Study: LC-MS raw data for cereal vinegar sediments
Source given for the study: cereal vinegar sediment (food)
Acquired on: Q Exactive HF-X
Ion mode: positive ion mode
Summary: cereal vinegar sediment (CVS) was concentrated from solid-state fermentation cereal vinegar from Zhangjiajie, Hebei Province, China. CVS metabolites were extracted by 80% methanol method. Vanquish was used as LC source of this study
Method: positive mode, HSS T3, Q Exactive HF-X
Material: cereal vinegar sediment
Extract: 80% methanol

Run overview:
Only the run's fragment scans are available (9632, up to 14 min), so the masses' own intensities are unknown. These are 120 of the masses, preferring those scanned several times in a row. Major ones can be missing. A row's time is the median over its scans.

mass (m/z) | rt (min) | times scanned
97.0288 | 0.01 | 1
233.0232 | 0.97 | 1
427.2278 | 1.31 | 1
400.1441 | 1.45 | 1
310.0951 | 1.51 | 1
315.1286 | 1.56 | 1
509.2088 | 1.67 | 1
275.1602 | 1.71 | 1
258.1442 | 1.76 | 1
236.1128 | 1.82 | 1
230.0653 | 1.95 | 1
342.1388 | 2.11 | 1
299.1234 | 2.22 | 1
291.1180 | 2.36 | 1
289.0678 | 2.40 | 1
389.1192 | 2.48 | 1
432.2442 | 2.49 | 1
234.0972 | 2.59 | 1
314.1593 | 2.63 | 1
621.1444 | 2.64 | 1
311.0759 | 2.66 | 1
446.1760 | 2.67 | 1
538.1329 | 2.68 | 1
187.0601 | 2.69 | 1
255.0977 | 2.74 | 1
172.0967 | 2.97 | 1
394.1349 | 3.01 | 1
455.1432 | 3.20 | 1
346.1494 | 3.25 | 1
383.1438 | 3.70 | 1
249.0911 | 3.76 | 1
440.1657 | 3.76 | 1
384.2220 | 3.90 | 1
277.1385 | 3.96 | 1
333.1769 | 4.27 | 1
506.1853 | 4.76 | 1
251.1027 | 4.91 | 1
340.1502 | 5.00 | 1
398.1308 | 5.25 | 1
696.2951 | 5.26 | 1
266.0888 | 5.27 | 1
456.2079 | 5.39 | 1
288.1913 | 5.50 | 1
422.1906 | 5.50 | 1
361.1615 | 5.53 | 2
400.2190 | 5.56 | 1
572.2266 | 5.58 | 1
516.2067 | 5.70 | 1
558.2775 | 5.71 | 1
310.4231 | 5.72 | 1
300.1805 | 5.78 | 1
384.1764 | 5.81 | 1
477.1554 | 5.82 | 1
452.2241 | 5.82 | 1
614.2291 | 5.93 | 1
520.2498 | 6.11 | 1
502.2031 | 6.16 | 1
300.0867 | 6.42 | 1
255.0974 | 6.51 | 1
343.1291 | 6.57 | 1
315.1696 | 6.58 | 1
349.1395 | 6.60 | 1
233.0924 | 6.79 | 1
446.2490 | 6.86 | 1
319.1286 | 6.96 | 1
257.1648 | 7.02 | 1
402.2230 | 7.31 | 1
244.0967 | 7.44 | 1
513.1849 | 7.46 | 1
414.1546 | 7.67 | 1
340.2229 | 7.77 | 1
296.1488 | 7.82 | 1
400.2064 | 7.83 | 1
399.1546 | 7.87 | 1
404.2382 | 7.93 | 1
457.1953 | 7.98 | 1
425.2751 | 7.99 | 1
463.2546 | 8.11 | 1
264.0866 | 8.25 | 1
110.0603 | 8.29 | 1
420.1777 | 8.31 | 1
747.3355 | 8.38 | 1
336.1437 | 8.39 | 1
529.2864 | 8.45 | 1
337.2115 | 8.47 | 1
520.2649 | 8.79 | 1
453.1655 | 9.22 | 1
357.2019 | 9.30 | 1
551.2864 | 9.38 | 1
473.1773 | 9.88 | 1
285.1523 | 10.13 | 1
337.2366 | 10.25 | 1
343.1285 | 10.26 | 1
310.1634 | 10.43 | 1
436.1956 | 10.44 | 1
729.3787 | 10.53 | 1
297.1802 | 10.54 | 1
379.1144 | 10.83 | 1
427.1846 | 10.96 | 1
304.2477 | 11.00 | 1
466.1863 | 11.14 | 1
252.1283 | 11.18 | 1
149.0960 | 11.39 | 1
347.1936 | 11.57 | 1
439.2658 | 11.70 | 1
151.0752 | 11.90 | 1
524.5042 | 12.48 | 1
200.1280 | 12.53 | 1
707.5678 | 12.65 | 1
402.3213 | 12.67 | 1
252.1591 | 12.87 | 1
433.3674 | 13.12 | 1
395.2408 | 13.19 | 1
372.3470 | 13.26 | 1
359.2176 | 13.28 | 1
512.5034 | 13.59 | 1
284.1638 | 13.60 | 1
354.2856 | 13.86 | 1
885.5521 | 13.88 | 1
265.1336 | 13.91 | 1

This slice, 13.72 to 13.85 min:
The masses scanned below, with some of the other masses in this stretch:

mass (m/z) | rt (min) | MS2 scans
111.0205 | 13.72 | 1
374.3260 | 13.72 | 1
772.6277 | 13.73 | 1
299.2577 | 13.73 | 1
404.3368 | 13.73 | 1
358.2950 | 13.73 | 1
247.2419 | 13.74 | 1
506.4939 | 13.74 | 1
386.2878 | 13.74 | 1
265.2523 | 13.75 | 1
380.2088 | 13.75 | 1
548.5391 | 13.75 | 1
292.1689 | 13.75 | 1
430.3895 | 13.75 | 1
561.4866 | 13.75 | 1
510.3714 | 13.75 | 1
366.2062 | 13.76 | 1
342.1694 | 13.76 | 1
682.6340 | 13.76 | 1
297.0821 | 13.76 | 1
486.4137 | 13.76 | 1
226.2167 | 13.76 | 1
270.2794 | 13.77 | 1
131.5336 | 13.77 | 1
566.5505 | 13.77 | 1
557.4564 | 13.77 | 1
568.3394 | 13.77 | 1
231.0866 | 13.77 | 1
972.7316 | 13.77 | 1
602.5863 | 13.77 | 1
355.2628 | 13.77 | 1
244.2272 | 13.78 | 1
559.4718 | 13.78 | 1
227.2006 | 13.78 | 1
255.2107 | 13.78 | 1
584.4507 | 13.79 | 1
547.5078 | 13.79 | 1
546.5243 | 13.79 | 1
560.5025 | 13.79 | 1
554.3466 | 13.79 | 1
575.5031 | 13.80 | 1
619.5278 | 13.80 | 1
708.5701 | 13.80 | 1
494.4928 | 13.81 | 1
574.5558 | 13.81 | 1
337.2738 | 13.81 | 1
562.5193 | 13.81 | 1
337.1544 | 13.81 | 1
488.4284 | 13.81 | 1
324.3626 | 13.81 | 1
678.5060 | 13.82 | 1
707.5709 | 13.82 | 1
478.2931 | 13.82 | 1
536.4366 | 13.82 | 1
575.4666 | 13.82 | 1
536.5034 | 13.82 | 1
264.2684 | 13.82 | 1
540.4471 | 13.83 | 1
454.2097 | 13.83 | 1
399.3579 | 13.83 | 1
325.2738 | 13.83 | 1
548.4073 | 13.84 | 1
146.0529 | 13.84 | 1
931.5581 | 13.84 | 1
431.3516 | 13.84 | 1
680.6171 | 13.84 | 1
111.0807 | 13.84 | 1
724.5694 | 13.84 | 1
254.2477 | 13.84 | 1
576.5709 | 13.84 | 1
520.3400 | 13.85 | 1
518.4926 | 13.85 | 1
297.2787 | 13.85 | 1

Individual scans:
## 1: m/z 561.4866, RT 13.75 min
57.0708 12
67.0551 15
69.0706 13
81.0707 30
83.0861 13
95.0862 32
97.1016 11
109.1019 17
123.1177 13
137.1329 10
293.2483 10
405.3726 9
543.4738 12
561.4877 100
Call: Composition C36H65O4+; not identified further.
Peak assignments:
m/z 561.4877 precursor
m/z 293.2483 C19H33O2+
m/z 137.1329 C10H17+
m/z 123.1177 C9H15+
m/z 109.1019 C8H13+
m/z 97.1016 C7H13+
m/z 95.0862 C7H11+
m/z 83.0861 C6H11+
m/z 81.0707 C6H9+
m/z 69.0706 C5H9+
m/z 67.0551 C5H7+
m/z 57.0708 C4H9+
Possible structures for C36H66O5 [M+H-H2O]+ (probability):
CCCCCCC(O)CC=CCCCCCCCC(=O)OC(=O)CCCCCCCC=CCC(O)CCCCCC 0.04
CCCCCC=CCC(CCCCCCCCC(=O)O)OC(CC=CCCCCC)CCCCCCCCC(=O)O 0.04
CCCCCCC(CC=CCCCCCCCC(=O)O)OC(CC=CCCCCCCCC(=O)O)CCCCCC 0.04
CCCCCCC(O)CC=CCCCCCCCC(=O)OC(CC=CCCCCCCCC(=O)O)CCCCCC 0.03
none of these 0.85

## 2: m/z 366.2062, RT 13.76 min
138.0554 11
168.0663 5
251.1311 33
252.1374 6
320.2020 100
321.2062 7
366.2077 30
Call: C23H28NO3+; most likely C23H27NO3 as [M+H]+. No structure assigned.
Peak assignments:
m/z 366.2077 precursor
m/z 320.2020 C22H26NO+ (CH2O2 lost)
m/z 251.1311 C17H17NO+•
m/z 168.0663 C8H10NO3+ (C15H18 lost)
m/z 138.0554 C7H8NO2+

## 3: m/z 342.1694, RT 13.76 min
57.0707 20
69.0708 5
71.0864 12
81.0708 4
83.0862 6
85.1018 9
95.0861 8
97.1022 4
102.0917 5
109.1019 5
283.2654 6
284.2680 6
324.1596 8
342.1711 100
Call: Composition C20H24NO4+; not identified further.
Peak assignments:
m/z 342.1711 precursor
m/z 109.1019 C8H13+
m/z 102.0917 C5H12NO+
m/z 97.1022 C7H13+
m/z 95.0861 C7H11+
m/z 85.1018 C6H13+
m/z 83.0862 C6H11+
m/z 81.0708 C6H9+
m/z 71.0864 C5H11+
m/z 69.0708 C5H9+
m/z 57.0707 C4H9+

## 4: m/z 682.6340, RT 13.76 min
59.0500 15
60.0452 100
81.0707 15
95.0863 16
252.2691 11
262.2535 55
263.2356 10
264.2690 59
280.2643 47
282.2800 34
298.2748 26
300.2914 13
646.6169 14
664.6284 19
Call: C42H84NO5+; most likely C42H83NO5 as [M+H]+. No structure assigned. Class: Sphingolipids.
Peak assignments:
m/z 664.6284 C42H82NO4+ (H2O lost)
m/z 646.6169 C42H80NO3+ (2 H2O lost)
m/z 300.2914 C18H38NO2+
m/z 298.2748 C18H36NO2+
m/z 282.2800 C18H36NO+
m/z 280.2643 C18H34NO+
m/z 264.2690 C18H34N+
m/z 262.2535 C18H32N+
m/z 252.2691 C17H34N+
m/z 95.0863 C7H11+
m/z 81.0707 C6H9+
m/z 60.0452 C2H6NO+
m/z 59.0500 C3H7O+

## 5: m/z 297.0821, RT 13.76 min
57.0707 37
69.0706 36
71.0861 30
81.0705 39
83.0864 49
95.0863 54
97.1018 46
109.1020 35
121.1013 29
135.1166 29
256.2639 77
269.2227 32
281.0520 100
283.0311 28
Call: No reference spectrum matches. No formula scored well. Fragments with one fitting formula: 95.0863 C7H11+, 83.0864 C6H11+, 81.0705 C6H9+, 71.0861 C5H11+, 69.0706 C5H9+, 57.0707 C4H9+.

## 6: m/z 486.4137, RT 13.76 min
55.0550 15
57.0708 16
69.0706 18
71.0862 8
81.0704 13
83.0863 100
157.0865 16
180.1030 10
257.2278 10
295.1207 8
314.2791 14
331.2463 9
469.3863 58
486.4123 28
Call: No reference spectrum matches. No formula scored well. Fragments with one fitting formula: 157.0865 C8H13O3+, 83.0863 C6H11+, 81.0704 C6H9+, 71.0862 C5H11+, 69.0706 C5H9+, 55.0550 C4H7+.

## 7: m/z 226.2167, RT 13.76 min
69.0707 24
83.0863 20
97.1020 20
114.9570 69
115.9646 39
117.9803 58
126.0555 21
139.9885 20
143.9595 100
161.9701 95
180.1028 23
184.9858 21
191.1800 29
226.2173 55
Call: Best ion formula, uncertain: C14H28NO+. Much of the strong signal is not assigned to this ion.

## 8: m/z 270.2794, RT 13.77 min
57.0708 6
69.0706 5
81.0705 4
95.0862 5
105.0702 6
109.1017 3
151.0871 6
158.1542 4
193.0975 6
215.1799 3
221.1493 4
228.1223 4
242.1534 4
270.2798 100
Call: Best ion formula, uncertain: C17H36NO+. A better scan would help confirm this.

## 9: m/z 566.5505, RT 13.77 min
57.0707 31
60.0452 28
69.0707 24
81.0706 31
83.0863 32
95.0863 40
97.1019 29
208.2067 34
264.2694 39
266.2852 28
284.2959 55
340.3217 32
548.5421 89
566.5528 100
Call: [M+H]+ of Cer 36:1;O2, C36H71NO3 (rule-based lipid annotation).
Peak assignments:
m/z 566.5528 precursor
m/z 548.5421 C36H70NO2+ (H2O lost)
m/z 340.3217 C21H42NO2+
m/z 284.2959 C18H38NO+
m/z 266.2852 C18H36N+
m/z 264.2694 C18H34N+
m/z 208.2067 C14H26N+
m/z 97.1019 C7H13+
m/z 95.0863 C7H11+
m/z 83.0863 C6H11+
m/z 81.0706 C6H9+
m/z 69.0707 C5H9+
m/z 60.0452 C2H6NO+
m/z 57.0707 C4H9+

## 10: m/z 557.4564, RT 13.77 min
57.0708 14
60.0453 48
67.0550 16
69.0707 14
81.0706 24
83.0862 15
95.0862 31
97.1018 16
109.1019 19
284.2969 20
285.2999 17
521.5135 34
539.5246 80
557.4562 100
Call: Best ion formula, uncertain: C36H61O4+. This ion alone may not settle the call. Much of the strong signal is not assigned to this ion.

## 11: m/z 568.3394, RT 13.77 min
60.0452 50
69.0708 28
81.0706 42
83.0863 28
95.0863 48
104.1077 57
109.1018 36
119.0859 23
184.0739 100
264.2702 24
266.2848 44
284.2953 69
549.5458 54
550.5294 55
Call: LPC 22:6, C30H50NO7P, [M+H]+; lysophosphatidylcholine by its class-specific fragments.
Peak assignments:
m/z 284.2953 C18H38NO+
m/z 266.2848 C18H36N+
m/z 264.2702 C18H34N+
m/z 184.0739 C5H15NO4P+
m/z 119.0859 C9H11+
m/z 109.1018 C8H13+
m/z 104.1077 C5H14NO+
m/z 95.0863 C7H11+
m/z 83.0863 C6H11+
m/z 81.0706 C6H9+
m/z 69.0708 C5H9+
m/z 60.0452 C2H6NO+

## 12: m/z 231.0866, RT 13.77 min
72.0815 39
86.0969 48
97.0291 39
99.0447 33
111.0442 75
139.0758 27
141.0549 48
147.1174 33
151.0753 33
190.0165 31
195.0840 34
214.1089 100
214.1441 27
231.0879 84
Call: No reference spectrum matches. No formula scored well. Mass differences fit C5H8O4 to 99.0447. Fragments with one fitting formula: 141.0549 C7H9O3+, 111.0442 C6H7O2+, 99.0447 C5H7O2+, 97.0291 C5H5O2+, 72.0815 C4H10N+.

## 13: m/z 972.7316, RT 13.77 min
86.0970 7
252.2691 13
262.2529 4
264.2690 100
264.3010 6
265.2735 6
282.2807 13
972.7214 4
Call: Lipid Hex2Cer 42:2;O2 (C54H101NO13, [M+H]+); chains and positions are not fixed.
Peak assignments:
m/z 282.2807 C18H36NO+
m/z 264.2690 C18H34N+
m/z 252.2691 C17H34N+
m/z 86.0970 C5H12N+

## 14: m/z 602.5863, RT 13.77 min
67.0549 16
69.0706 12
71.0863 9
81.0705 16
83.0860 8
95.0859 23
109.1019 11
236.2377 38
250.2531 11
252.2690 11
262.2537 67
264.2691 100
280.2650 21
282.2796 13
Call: Cer 40:2;O2, C40H77NO3, [M+H-H2O]+; ceramide by its class-specific fragments.
Peak assignments:
m/z 282.2796 C18H36NO+
m/z 280.2650 C18H34NO+
m/z 264.2691 C18H34N+
m/z 262.2537 C18H32N+
m/z 252.2690 C17H34N+
m/z 250.2531 C17H32N+
m/z 236.2377 C16H30N+
m/z 109.1019 C8H13+
m/z 95.0859 C7H11+
m/z 83.0860 C6H11+
m/z 81.0705 C6H9+
m/z 71.0863 C5H11+
m/z 69.0706 C5H9+
m/z 67.0549 C5H7+

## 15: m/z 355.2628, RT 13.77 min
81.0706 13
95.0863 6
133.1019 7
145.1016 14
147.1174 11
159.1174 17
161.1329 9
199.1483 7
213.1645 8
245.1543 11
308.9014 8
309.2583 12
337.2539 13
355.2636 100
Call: Composition C24H35O2+; not identified further. Class: Steroids and steroid derivatives.
Peak assignments:
m/z 355.2636 precursor
m/z 337.2539 C24H33O+ (H2O lost)
m/z 309.2583 C23H33+ (CH2O2 lost)
m/z 245.1543 C16H21O2+ (C8H14 lost)
m/z 213.1645 C16H21+ (C8H14O2 lost)
m/z 199.1483 C15H19+ (C9H16O2 lost)
m/z 161.1329 C12H17+ (C12H18O2 lost)
m/z 159.1174 C12H15+ (C12H20O2 lost)
m/z 147.1174 C11H15+
m/z 145.1016 C11H13+
m/z 133.1019 C10H13+
m/z 95.0863 C7H11+
m/z 81.0706 C6H9+

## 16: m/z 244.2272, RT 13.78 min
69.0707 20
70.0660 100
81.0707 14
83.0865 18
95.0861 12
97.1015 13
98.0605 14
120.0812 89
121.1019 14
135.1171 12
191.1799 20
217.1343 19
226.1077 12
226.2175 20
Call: Composition C14H30NO2+; not identified further.
Peak assignments:
m/z 226.2175 C14H28NO+ (H2O lost)
m/z 191.1799 C14H23+ (2 H2O + NH3 lost)
m/z 121.1019 C9H13+
m/z 97.1015 C7H13+ (C7H17NO2 lost)
m/z 95.0861 C7H11+
m/z 83.0865 C6H11+ (C8H19NO2 lost)
m/z 81.0707 C6H9+
m/z 69.0707 C5H9+ (C9H21NO2 lost)

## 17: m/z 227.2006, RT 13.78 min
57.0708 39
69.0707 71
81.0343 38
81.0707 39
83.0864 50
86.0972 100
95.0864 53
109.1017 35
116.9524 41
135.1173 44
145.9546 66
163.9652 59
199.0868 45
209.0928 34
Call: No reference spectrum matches. No formula scored well. Fragments with one fitting formula: 109.1017 C8H13+, 95.0864 C7H11+, 83.0864 C6H11+, 81.0707 C6H9+, 69.0707 C5H9+.

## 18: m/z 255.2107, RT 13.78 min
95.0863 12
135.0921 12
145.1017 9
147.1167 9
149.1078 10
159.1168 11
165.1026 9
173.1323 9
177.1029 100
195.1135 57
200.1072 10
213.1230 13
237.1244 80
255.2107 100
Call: Best ion formula, uncertain: C19H27+. May be an in-source fragment. Much of the strong signal is not assigned to this ion.

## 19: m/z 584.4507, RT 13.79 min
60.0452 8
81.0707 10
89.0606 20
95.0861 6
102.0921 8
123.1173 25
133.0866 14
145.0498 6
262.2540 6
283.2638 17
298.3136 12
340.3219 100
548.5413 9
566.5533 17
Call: Best ion formula, uncertain: C33H62NO7+. This spectrum alone may not be enough to confirm it.
Peak assignments:
m/z 340.3219 C21H42NO2+
m/z 283.2638 C18H35O2+
m/z 262.2540 C18H32N+
m/z 145.0498 C6H9O4+
m/z 123.1173 C9H15+
m/z 95.0861 C7H11+
m/z 81.0707 C6H9+

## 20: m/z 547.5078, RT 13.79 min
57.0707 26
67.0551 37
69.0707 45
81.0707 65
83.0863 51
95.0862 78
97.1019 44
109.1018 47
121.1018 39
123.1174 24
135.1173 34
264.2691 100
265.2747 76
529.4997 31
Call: Best ion formula, uncertain: C36H67O3+. This ion alone may not settle the call.
Peak assignments:
m/z 529.4997 C36H65O2+ (H2O lost)
m/z 135.1173 C10H15+
m/z 123.1174 C9H15+
m/z 121.1018 C9H13+
m/z 109.1018 C8H13+
m/z 97.1019 C7H13+
m/z 95.0862 C7H11+
m/z 83.0863 C6H11+
m/z 81.0707 C6H9+
m/z 69.0707 C5H9+
m/z 67.0551 C5H7+
m/z 57.0707 C4H9+

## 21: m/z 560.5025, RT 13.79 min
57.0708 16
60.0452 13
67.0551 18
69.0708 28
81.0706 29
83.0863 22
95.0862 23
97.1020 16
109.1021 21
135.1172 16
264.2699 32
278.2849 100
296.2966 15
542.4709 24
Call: Best ion formula, uncertain: C36H66NO3+. This spectrum alone may not be enough to confirm it.
Peak assignments:
m/z 542.4709 C36H62O3+•
m/z 296.2966 C19H38NO+
m/z 278.2849 C19H36N+
m/z 264.2699 C18H34N+
m/z 135.1172 C10H15+
m/z 109.1021 C8H13+
m/z 97.1020 C7H13+
m/z 95.0862 C7H11+
m/z 83.0863 C6H11+
m/z 81.0706 C6H9+
m/z 69.0708 C5H9+
m/z 67.0551 C5H7+
m/z 60.0452 C2H6NO+
m/z 57.0708 C4H9+

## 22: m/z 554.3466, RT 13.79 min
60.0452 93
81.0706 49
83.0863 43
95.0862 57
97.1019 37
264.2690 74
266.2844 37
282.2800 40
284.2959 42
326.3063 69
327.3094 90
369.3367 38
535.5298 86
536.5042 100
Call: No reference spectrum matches. No formula scored well. Fragments with one fitting formula: 97.1019 C7H13+, 95.0862 C7H11+, 83.0863 C6H11+, 81.0706 C6H9+, 60.0452 C2H6NO+.

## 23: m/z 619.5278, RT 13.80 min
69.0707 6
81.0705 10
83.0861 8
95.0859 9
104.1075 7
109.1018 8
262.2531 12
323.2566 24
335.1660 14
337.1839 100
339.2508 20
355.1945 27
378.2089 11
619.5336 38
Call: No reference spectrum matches. No formula scored well. Fragments with one fitting formula: 109.1018 C8H13+, 104.1075 C5H14NO+, 95.0859 C7H11+, 83.0861 C6H11+, 81.0705 C6H9+, 69.0707 C5H9+.

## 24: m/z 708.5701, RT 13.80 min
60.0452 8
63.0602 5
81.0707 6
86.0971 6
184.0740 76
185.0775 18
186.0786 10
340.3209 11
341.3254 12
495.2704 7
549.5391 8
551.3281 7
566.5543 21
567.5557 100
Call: Best ion formula, uncertain: C38H80N2O7P+. The selected precursor is its M+1 isotope peak.

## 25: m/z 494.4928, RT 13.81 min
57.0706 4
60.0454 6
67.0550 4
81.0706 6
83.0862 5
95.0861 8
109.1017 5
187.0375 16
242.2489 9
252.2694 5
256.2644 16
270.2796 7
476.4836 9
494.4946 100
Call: Composition C32H64NO2+; not identified further. Class: Sphingolipids.
Peak assignments:
m/z 494.4946 precursor
m/z 476.4836 C32H62NO+ (H2O lost)
m/z 270.2796 C17H36NO+
m/z 256.2644 C16H34NO+
m/z 252.2694 C17H34N+
m/z 242.2489 C15H32NO+
m/z 109.1017 C8H13+
m/z 95.0861 C7H11+
m/z 83.0862 C6H11+
m/z 81.0706 C6H9+
m/z 67.0550 C5H7+
m/z 60.0454 C2H6NO+
m/z 57.0706 C4H9+

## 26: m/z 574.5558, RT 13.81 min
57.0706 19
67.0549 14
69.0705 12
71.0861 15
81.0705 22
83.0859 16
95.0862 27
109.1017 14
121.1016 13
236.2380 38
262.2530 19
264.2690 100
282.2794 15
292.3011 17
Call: Level 3: Cer 38:2;O2 | C38H73NO3 | [M+H-H2O]+.
Peak assignments:
m/z 292.3011 C20H38N+
m/z 264.2690 C18H34N+
m/z 236.2380 C16H30N+
m/z 121.1016 C9H13+
m/z 109.1017 C8H13+
m/z 95.0862 C7H11+
m/z 83.0859 C6H11+
m/z 81.0705 C6H9+
m/z 71.0861 C5H11+
m/z 69.0705 C5H9+
m/z 67.0549 C5H7+
m/z 57.0706 C4H9+

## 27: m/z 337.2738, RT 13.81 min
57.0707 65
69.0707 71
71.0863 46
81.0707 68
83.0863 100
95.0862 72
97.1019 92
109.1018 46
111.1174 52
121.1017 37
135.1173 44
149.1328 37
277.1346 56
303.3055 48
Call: Composition C21H37O3+; not identified further.
Peak assignments:
m/z 149.1328 C11H17+ (C10H20O3 lost)
m/z 135.1173 C10H15+
m/z 121.1017 C9H13+
m/z 111.1174 C8H15+
m/z 109.1018 C8H13+
m/z 97.1019 C7H13+
m/z 95.0862 C7H11+
m/z 83.0863 C6H11+
m/z 81.0707 C6H9+
m/z 71.0863 C5H11+
m/z 69.0707 C5H9+
m/z 57.0707 C4H9+

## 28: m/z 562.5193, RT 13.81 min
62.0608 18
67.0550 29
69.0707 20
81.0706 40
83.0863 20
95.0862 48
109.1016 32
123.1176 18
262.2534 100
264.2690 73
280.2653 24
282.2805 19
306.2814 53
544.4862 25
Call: Cer 36:3;O2, C36H67NO3, [M+H]+; ceramide by its class-specific fragments.
Peak assignments:
m/z 544.4862 C36H64O3+•
m/z 306.2814 C20H36NO+
m/z 282.2805 C18H36NO+
m/z 280.2653 C18H34NO+
m/z 264.2690 C18H34N+
m/z 262.2534 C18H32N+
m/z 123.1176 C9H15+
m/z 109.1016 C8H13+
m/z 95.0862 C7H11+
m/z 83.0863 C6H11+
m/z 81.0706 C6H9+
m/z 69.0707 C5H9+
m/z 67.0550 C5H7+
m/z 62.0608 C2H8NO+

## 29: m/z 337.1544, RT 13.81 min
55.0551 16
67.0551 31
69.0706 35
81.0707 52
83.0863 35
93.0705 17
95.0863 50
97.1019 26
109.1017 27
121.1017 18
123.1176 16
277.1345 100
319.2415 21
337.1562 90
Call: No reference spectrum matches. Tentative formulas, best first: C20H21N2O3+, score 0.70. Top candidate: [M+H]+ of C20H20N2O3. If C20H21N2O3+: assigned ions: 277.1345 C18H17N2O+, 123.1176 C9H15+, 121.1017 C9H13+, 109.1017 C8H13+, 97.1019 C7H13+, 95.0863 C7H11+, 93.0705 C7H9+, 83.0863 C6H11+, 81.0707 C6H9+, 69.0706 C5H9+, 67.0551 C5H7+, 55.0551 C4H7+. Mass differences fit C2H4O2 to 277.1345.

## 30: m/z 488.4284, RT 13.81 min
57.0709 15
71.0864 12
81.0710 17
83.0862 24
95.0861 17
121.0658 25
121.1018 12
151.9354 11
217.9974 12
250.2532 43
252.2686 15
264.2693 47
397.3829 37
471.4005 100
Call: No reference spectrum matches. No formula scored well. Fragments with one fitting formula: 121.1018 C9H13+, 121.0658 C8H9O+, 95.0861 C7H11+, 83.0862 C6H11+.

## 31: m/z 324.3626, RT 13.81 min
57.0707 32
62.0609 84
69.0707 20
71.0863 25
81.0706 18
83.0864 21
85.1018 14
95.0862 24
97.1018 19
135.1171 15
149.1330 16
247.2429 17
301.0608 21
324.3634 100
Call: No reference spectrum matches. No formula scored well. Fragments with one fitting formula: 97.1018 C7H13+, 95.0862 C7H11+, 85.1018 C6H13+, 83.0864 C6H11+, 81.0706 C6H9+, 71.0863 C5H11+, 69.0707 C5H9+, 62.0609 C2H8NO+, 57.0707 C4H9+.

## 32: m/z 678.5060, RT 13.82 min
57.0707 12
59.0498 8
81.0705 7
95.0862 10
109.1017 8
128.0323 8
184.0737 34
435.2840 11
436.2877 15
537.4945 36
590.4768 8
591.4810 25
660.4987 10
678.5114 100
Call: The ion is best explained as C36H73NO8P+.
Peak assignments:
m/z 678.5114 precursor
m/z 660.4987 C36H71NO7P+ (H2O lost)
m/z 184.0737 C5H15NO4P+
m/z 109.1017 C8H13+
m/z 95.0862 C7H11+
m/z 81.0705 C6H9+
m/z 59.0498 C3H7O+
m/z 57.0707 C4H9+

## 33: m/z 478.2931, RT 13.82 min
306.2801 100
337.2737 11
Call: Tentatively GP-NAE 18:2, CCCCCC=CCC=CCCCCCCCC(=O)NCCOP(=O)(O)OCC(O)CO or a related isomer (C23H44NO7P, [M+H]+). Class: Glycerophospholipids.
Peak assignments:
m/z 306.2801 C20H36NO+ (C3H9O6P lost)

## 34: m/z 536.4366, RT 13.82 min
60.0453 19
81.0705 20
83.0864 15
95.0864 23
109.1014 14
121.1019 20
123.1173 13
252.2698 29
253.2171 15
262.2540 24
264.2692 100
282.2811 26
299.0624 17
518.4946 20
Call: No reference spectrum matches. No formula scored well. Fragments with one fitting formula: 123.1173 C9H15+, 121.1019 C9H13+, 109.1014 C8H13+, 95.0864 C7H11+, 83.0864 C6H11+, 81.0705 C6H9+.

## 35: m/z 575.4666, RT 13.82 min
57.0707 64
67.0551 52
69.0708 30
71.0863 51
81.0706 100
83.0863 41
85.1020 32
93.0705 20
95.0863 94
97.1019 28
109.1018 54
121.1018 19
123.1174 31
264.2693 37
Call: Best ion formula, uncertain: C36H63O5+.
Peak assignments:
m/z 123.1174 C9H15+
m/z 121.1018 C9H13+
m/z 109.1018 C8H13+
m/z 97.1019 C7H13+
m/z 95.0863 C7H11+
m/z 93.0705 C7H9+
m/z 85.1020 C6H13+
m/z 83.0863 C6H11+
m/z 81.0706 C6H9+
m/z 71.0863 C5H11+
m/z 69.0708 C5H9+
m/z 67.0551 C5H7+
m/z 57.0707 C4H9+

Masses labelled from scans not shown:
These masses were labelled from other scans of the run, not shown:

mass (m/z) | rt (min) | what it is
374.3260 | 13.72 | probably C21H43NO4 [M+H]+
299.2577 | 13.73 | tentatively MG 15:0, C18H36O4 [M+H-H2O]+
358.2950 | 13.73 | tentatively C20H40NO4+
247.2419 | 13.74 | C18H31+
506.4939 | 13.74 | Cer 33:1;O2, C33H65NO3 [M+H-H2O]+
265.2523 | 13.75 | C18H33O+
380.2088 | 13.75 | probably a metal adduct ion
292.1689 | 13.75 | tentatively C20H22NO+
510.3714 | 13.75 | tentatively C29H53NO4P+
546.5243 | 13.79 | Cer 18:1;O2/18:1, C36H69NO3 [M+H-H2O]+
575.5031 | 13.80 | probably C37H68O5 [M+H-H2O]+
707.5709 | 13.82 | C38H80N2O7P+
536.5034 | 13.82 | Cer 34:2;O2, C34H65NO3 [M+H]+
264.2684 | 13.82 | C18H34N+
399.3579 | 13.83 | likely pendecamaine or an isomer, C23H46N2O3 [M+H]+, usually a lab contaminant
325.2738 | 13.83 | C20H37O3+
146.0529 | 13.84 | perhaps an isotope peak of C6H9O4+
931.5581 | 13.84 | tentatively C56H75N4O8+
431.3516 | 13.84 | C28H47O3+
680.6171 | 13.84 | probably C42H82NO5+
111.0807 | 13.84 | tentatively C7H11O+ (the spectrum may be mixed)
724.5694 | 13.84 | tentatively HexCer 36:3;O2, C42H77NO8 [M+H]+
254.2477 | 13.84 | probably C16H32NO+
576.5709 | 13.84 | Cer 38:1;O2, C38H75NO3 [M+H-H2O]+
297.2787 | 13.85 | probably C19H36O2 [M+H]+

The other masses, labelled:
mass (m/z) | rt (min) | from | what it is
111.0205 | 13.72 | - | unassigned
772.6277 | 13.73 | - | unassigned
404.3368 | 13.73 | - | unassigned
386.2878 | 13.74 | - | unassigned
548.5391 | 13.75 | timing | probably [M+H-H2O]+ of the molecule that gives 566.5505 (Cer 36:1;O2)
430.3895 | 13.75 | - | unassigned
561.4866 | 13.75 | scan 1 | C36H65O4+
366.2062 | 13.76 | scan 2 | probably C23H27NO3 [M+H]+
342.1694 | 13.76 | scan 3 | C20H24NO4+
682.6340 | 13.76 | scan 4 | probably C42H83NO5 [M+H]+
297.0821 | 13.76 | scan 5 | unassigned
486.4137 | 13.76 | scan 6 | unassigned
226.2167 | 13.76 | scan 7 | tentatively C14H28NO+ (the spectrum may be mixed)
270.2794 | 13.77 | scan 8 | tentatively C17H36NO+
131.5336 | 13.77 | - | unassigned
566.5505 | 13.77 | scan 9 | Cer 36:1;O2, C36H71NO3 [M+H]+
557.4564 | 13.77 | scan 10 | tentatively C36H61O4+ (the spectrum may be mixed)
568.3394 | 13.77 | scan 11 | LPC 22:6, C30H50NO7P [M+H]+
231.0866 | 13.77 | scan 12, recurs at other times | unassigned (perhaps background, or a peak's tail)
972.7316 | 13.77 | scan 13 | Hex2Cer 42:2;O2, C54H101NO13 [M+H]+
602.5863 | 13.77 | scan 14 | Cer 40:2;O2, C40H77NO3 [M+H-H2O]+
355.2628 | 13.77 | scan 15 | C24H35O2+
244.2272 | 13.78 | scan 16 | C14H30NO2+
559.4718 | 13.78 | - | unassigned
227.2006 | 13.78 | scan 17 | unassigned
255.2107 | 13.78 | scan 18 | tentatively C19H27+ (the spectrum may be mixed)
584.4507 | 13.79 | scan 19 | tentatively C33H62NO7+
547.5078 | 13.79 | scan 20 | tentatively C36H67O3+
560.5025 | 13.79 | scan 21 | tentatively C36H66NO3+
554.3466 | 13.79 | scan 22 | unassigned
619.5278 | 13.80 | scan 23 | unassigned
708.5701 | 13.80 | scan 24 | perhaps an isotope peak of C38H80N2O7P+
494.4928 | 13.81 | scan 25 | C32H64NO2+
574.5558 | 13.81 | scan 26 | Cer 38:2;O2, C38H73NO3 [M+H-H2O]+
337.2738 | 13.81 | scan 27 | C21H37O3+
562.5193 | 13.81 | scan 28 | Cer 36:3;O2, C36H67NO3 [M+H]+
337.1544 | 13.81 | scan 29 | unassigned
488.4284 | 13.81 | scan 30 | unassigned
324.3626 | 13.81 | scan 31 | unassigned
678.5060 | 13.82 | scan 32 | C36H73NO8P+
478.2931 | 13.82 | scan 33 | tentatively GP-NAE 18:2 or an isomer, C23H44NO7P [M+H]+
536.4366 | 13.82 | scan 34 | unassigned
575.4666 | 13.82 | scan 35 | tentatively C36H63O5+
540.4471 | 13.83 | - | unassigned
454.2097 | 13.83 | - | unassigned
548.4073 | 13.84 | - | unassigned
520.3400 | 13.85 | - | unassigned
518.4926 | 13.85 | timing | probably [M+H-H2O]+ of the molecule that gives 536.5034 (Cer 34:2;O2)

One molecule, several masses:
- At 13.77 min, 2 masses probably come from one molecule, Cer 36:1;O2 (C36H71NO3): 566.5505 [M+H]+ and 548.5391 [M+H-H2O]+.
- At 13.82 min, 2 masses probably come from one molecule, Cer 34:2;O2 (C34H65NO3): 536.5034 [M+H]+ and 518.4926 [M+H-H2O]+.